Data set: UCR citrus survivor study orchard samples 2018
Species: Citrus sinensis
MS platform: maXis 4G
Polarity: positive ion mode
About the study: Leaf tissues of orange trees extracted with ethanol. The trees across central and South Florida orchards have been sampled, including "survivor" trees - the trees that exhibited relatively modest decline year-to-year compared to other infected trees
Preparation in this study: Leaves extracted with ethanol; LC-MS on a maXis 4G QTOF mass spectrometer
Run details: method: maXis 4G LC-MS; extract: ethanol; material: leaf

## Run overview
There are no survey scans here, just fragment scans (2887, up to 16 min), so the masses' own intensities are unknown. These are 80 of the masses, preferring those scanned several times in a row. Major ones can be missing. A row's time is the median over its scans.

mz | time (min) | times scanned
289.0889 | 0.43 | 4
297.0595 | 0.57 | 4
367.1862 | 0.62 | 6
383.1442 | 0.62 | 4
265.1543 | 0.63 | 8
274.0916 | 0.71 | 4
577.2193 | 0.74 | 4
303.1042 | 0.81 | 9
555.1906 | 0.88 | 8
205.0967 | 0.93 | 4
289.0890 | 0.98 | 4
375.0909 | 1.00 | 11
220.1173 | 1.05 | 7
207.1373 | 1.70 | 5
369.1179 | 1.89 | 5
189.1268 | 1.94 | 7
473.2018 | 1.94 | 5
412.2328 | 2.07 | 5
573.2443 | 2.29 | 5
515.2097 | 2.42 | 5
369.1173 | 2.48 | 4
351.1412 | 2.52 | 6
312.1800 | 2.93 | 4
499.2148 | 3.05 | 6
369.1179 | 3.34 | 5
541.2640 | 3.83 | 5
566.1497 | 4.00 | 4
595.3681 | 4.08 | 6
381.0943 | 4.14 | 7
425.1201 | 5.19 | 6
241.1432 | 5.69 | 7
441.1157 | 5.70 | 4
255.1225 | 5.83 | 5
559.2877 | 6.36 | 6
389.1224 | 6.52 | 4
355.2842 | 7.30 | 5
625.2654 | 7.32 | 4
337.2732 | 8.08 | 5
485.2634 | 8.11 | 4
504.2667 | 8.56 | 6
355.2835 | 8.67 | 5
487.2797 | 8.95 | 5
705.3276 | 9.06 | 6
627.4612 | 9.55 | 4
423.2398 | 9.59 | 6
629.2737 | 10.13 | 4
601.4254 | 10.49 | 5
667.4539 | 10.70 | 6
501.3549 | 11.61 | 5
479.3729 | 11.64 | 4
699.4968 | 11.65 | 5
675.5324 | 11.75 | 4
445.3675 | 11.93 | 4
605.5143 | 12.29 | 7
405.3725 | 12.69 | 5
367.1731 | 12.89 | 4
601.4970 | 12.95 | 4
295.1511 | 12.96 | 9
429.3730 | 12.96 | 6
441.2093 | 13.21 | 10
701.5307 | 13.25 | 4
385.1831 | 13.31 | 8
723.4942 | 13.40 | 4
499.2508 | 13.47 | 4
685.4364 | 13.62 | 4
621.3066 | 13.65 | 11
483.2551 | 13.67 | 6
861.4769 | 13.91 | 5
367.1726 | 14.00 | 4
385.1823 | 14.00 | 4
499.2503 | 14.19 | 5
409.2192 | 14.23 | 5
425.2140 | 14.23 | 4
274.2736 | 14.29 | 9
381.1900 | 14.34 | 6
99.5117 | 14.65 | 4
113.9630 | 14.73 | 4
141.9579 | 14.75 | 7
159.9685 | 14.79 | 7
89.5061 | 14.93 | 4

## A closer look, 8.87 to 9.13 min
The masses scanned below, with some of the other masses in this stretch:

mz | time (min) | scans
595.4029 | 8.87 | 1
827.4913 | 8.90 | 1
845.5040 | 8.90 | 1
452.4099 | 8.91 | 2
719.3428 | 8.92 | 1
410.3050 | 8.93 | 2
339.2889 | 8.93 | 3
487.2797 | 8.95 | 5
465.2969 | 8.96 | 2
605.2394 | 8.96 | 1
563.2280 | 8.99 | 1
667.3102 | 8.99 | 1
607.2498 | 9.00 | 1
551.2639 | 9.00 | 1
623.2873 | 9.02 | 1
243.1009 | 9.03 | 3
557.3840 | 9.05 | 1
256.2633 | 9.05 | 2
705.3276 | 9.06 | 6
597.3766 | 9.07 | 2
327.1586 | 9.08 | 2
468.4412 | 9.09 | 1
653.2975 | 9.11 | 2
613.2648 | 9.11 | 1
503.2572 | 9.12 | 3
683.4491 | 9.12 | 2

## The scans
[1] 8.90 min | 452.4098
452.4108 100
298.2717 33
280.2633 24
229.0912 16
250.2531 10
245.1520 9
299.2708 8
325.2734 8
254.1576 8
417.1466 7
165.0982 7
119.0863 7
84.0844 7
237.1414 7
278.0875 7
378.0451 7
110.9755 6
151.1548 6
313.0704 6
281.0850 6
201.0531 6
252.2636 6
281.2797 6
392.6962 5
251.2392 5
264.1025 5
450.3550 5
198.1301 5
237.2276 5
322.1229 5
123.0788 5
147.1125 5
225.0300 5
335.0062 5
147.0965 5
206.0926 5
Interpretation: Best ion formula, uncertain: C28H54NO3+.

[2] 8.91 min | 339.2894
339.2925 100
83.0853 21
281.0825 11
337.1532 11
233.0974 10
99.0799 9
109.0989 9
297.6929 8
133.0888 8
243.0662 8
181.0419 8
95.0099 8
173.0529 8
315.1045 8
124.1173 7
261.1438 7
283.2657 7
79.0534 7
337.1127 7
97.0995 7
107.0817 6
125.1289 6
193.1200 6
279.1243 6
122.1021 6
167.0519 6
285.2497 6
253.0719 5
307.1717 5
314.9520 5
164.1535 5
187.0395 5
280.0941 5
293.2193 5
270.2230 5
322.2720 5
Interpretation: By mass alone: 83.0853 C6H11+, 79.0534 C6H7+. No confident formula. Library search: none.

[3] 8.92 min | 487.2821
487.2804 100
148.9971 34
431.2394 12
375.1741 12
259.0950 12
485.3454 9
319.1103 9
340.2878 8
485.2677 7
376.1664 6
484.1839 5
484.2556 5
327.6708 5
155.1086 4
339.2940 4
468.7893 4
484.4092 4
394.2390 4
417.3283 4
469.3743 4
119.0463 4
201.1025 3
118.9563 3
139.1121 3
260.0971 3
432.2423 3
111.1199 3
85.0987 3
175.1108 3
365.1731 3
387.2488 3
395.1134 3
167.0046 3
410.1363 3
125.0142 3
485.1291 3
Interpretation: Best ion formula, uncertain: C23H45NaO7P+. A better scan would help confirm this.

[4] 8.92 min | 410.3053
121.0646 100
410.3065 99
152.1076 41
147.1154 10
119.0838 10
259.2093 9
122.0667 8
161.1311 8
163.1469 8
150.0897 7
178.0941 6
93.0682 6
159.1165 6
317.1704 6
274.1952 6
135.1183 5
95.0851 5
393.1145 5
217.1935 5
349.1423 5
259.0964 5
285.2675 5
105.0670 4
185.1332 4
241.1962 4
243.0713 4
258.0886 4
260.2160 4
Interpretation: By mass alone: 163.1469 C12H19+, 161.1311 C12H17+, 159.1165 C12H15+, 147.1154 C11H15+, 121.0646 C8H9O+, 95.0851 C7H11+. No confident formula. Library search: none.

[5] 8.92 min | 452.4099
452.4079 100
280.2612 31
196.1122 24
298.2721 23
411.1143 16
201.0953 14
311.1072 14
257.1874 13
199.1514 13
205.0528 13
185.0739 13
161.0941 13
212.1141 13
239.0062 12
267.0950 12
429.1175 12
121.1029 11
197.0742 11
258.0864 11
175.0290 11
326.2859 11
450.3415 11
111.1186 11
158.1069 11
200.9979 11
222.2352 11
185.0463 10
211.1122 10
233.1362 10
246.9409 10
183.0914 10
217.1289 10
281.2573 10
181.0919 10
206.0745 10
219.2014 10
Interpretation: Best ion formula, uncertain: C28H54NO3+. A better scan would help confirm this. Much of the strong signal is not assigned to this ion.

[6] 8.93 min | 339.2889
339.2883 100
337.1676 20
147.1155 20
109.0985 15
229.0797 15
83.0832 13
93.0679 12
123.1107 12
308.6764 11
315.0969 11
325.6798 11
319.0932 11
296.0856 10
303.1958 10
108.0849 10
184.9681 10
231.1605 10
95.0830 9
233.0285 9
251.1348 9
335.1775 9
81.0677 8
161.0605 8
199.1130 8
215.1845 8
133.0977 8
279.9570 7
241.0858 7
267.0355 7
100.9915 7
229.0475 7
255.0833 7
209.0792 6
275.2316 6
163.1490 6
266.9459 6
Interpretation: Best ion formula, uncertain: C21H39O3+.

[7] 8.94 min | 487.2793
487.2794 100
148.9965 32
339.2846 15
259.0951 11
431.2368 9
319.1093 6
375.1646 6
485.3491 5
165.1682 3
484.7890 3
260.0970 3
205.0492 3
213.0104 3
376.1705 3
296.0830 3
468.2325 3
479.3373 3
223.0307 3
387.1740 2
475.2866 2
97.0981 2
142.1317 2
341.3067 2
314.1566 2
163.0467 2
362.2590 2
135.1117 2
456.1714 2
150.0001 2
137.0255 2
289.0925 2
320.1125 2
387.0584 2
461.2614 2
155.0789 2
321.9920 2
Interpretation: C23H45NaO7P+; most likely C23H45O7P as [M+Na]+. No structure assigned. Likely class: Glycerophospholipids. A better scan would help confirm this.
Peak formulas, by exact mass:
  148.9965 C2H7NaO4P+
  339.2846 C19H40NaO3+ (C4H5O4P lost)
  487.2794 C23H45NaO7P+ precursor
Candidates for C23H45O7P [M+Na]+, with the chance of each:
  CCCCCCCCC=CCCCCCCCC(=O)OCC(O)COP(=O)(O)OCC, p=0.37
  CCCCCCCCC=CCCCCCCCC(=O)OCC(O)COP(=O)(OC)OC, p=0.20
  none of these, p=0.43

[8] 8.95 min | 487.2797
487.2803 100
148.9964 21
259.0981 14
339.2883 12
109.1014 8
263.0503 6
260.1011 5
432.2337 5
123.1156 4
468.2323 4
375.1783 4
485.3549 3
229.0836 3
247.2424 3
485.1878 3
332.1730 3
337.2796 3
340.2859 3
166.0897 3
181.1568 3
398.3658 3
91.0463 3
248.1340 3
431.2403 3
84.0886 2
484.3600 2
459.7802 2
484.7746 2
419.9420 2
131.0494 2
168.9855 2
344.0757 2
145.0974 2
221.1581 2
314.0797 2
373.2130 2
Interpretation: Best ion formula, uncertain: C23H45NaO7P+. A better scan would help confirm this.

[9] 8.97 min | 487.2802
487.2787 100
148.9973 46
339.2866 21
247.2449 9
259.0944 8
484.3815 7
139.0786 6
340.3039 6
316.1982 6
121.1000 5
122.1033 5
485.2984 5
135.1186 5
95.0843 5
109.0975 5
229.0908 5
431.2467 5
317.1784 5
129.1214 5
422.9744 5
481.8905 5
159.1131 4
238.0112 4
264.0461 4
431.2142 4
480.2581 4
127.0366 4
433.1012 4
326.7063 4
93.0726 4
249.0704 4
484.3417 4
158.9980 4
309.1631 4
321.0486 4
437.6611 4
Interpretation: C23H45NaO7P+; most likely C23H45O7P as [M+Na]+. No structure assigned. Likely class: Glycerophospholipids. A better scan would help confirm this.
Peak formulas, by exact mass:
  95.0843 C7H11+
  121.1000 C9H13+
  127.0366 C4H8NaO3+
  148.9973 C2H7NaO4P+
  431.2142 C19H37NaO7P+ (C4H8 lost)
  487.2787 C23H45NaO7P+ precursor
Candidates for C23H45O7P [M+Na]+, with the chance of each:
  CCCCCCCCC=CCCCCCCCC(=O)OCC(O)COP(=O)(O)OCC, p=0.37
  CCCCCCCCC=CCCCCCCCC(=O)OCC(O)COP(=O)(OC)OC, p=0.20
  none of these, p=0.43

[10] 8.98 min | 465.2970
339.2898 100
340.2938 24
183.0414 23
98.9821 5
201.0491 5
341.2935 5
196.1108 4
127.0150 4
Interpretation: Elutes with scan 7, and the two masses fit one molecule, C23H45O7P, as [M+Na]+ there and [M+H]+ here. That would make the ion C23H46O7P+.
Peak formulas, by exact mass:
  127.0150 C2H8O4P+
  183.0414 C5H12O5P+
  339.2898 C21H39O3+ (C2H7O4P lost)
Candidates for C23H45O7P [M+H]+, with the chance of each:
  CCCCCCCCC=CCCCCCCCC(=O)OCC(O)COP(=O)(O)OCC, p=0.48
  CCCCCCCCC=CCCCCCCCC(=O)OCC(O)COP(=O)(OC)OC, p=0.19
  none of these, p=0.33

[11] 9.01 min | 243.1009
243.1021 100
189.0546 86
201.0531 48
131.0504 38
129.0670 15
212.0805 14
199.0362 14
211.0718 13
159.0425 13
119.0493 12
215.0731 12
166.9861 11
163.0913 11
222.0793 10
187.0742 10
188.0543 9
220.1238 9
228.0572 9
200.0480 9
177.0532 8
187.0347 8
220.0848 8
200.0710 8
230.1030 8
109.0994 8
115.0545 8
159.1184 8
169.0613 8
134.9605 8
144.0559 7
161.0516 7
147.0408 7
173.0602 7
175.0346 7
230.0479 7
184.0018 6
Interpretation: The ion is C15H15O3+. Likely class: Coumarins and derivatives.
Peak formulas, by exact mass:
  115.0545 C9H7+ (C6H8O3 lost)
  119.0493 C8H7O+ (C7H8O2 lost)
  159.0425 C10H7O2+ (C5H8O lost)
  177.0532 C10H9O3+ (C5H6 lost)
  187.0742 C12H11O2+ (C3H4O lost)
  189.0546 C11H9O3+ (C4H6 lost)
  201.0531 C12H9O3+ (C3H6 lost)
  243.1021 C15H15O3+ precursor
Candidates, with the chance of each:
  Auraptenol, C=C(C)C(O)Cc1c(OC)ccc2ccc(=O)oc12 as [M+H-H2O]+, p=0.19
  Micromarin F, COc1ccc2ccc(=O)oc2c1CC=C(C)CO as [M+H-H2O]+, p=0.09
  7-methoxy-8-[(1Z,3E)-penta-1,3-dienyl]chromen-2-one, CC=CC=Cc1c(OC)ccc2ccc(=O)oc12 as [M+H]+, p=0.04
  none of these, p=0.68

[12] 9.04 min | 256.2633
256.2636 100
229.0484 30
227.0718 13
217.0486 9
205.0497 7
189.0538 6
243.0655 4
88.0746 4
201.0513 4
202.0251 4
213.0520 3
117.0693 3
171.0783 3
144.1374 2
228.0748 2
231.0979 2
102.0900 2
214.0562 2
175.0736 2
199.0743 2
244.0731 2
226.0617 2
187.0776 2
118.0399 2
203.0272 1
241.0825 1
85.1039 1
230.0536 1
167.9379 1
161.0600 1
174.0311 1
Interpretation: By mass alone: 88.0746 C4H10NO+. No confident formula. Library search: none.

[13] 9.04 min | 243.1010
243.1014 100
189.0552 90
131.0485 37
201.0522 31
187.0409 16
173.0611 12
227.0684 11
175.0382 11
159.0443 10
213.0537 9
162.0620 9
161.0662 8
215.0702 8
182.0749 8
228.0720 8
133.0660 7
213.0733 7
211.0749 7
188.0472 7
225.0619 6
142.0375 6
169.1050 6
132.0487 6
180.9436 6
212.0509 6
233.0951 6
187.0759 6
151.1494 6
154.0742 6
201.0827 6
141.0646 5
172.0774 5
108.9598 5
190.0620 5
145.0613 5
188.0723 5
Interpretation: The ion is C15H15O3+. A better scan would help confirm this.

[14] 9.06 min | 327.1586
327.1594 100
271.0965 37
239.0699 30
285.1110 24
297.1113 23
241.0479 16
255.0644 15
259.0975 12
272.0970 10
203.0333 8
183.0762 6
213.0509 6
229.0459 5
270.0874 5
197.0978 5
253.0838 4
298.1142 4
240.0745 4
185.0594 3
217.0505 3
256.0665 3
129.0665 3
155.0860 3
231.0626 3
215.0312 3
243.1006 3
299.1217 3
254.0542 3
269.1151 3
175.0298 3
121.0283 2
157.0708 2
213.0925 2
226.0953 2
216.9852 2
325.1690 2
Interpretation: The ion is C20H23O4+.
Peak formulas, by exact mass:
  121.0283 C7H5O2+
  185.0594 C12H9O2+ (C8H14O2 lost)
  203.0333 C11H7O4+ (C9H16 lost)
  231.0626 C13H11O4+ (C7H12 lost)
  239.0699 C15H11O3+ (C5H12O lost)
  241.0479 C14H9O4+ (C6H14 lost)
  243.1006 C15H15O3+ (C5H8O lost)
  253.0838 C16H13O3+ (C4H10O lost)
  255.0644 C15H11O4+ (C5H12 lost)
  269.1151 C17H17O3+ (C3H6O lost)
  270.0874 C16H14O4+•
  271.0965 C16H15O4+ (C4H8 lost)
  285.1110 C17H17O4+ (C3H6 lost)
  297.1113 C18H17O4+ (C2H6 lost)
  327.1594 C20H23O4+ precursor

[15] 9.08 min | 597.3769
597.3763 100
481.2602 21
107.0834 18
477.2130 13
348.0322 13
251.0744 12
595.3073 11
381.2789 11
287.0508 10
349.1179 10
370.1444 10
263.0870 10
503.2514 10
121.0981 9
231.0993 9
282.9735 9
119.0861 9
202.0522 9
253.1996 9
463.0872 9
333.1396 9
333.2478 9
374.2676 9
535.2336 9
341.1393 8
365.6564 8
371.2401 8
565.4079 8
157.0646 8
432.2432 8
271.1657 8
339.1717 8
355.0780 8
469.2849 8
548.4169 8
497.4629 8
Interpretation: Best ion formula, uncertain: C34H54NaO7+. A better scan would help confirm this.

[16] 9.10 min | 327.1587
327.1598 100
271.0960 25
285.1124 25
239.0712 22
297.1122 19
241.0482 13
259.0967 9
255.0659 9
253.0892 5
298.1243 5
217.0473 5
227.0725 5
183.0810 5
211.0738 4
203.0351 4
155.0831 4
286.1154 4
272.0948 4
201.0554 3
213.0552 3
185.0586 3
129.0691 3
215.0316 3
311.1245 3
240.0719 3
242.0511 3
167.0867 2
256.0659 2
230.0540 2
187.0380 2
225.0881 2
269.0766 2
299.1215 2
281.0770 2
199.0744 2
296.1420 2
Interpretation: C20H23O4+; most likely C20H22O4 as [M+H]+. No structure assigned. A better scan would help confirm this.
Peak formulas, by exact mass:
  129.0691 C10H9+ (C10H14O4 lost)
  185.0586 C12H9O2+ (C8H14O2 lost)
  187.0380 C11H7O3+ (C9H16O lost)
  199.0744 C13H11O2+ (C7H12O2 lost)
  211.0738 C14H11O2+ (C6H12O2 lost)
  215.0316 C12H7O4+ (C8H16 lost)
  217.0473 C12H9O4+ (C8H14 lost)
  241.0482 C14H9O4+ (C6H14 lost)
  259.0967 C15H15O4+ (C5H8 lost)
  271.0960 C16H15O4+ (C4H8 lost)
  285.1124 C17H17O4+ (C3H6 lost)
  297.1122 C18H17O4+ (C2H6 lost)
  311.1245 C19H19O4+ (CH4 lost)
  327.1598 C20H23O4+ precursor
Candidates for C20H22O4 [M+H]+, with the chance of each:
  Dentatin, C=CC(C)(C)c1c2c(c(OC)c3ccc(=O)oc13)C=CC(C)(C)O2, p=0.22
  C=CCc1cc(OC)c(O)c(-c2cc(CC=C)c(O)c(OC)c2)c1, p=0.11
  Dehydrodieugenol, C=CCc1cc(OC)c(O)c(-c2cc(CC=C)cc(OC)c2O)c1, p=0.09
  C=CCc1cc(O)c(-c2cc(OC)c(CC=C)cc2O)cc1OC, p=0.05
  C=CCc1cc(O)c(-c2c(O)cc(CC=C)cc2OC)c(OC)c1, p=0.03
  none of these, p=0.50

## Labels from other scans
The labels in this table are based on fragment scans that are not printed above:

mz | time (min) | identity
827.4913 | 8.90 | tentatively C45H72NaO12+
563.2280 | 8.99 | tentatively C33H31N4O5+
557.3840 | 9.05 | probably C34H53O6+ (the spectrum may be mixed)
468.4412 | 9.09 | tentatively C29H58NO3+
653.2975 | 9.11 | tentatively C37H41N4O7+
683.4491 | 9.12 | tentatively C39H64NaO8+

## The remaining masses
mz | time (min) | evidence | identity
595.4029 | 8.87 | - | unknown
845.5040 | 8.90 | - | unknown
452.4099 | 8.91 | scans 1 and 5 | tentatively C28H54NO3+
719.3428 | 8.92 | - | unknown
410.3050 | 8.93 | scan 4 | unknown
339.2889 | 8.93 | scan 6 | tentatively C21H39O3+
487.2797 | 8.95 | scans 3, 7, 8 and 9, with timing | probably [M+Na]+ of the molecule that gives 465.2969 (C23H45O7P)
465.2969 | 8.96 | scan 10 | probably C23H45O7P [M+H]+
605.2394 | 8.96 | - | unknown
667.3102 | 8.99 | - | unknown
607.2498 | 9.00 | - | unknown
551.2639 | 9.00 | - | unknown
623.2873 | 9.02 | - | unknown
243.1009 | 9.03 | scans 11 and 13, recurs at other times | C15H15O3+ (perhaps background, or a peak's tail)
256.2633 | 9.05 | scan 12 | unknown
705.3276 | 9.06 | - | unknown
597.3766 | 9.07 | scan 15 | tentatively C34H54NaO7+
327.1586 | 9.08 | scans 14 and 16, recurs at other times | probably C20H22O4 [M+H]+ (perhaps background, or a peak's tail)
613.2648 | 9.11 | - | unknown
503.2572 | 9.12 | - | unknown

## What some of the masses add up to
- At 8.96 min, 2 masses probably come from one molecule, C23H45O7P: 465.2969 [M+H]+ and 487.2797 [M+Na]+.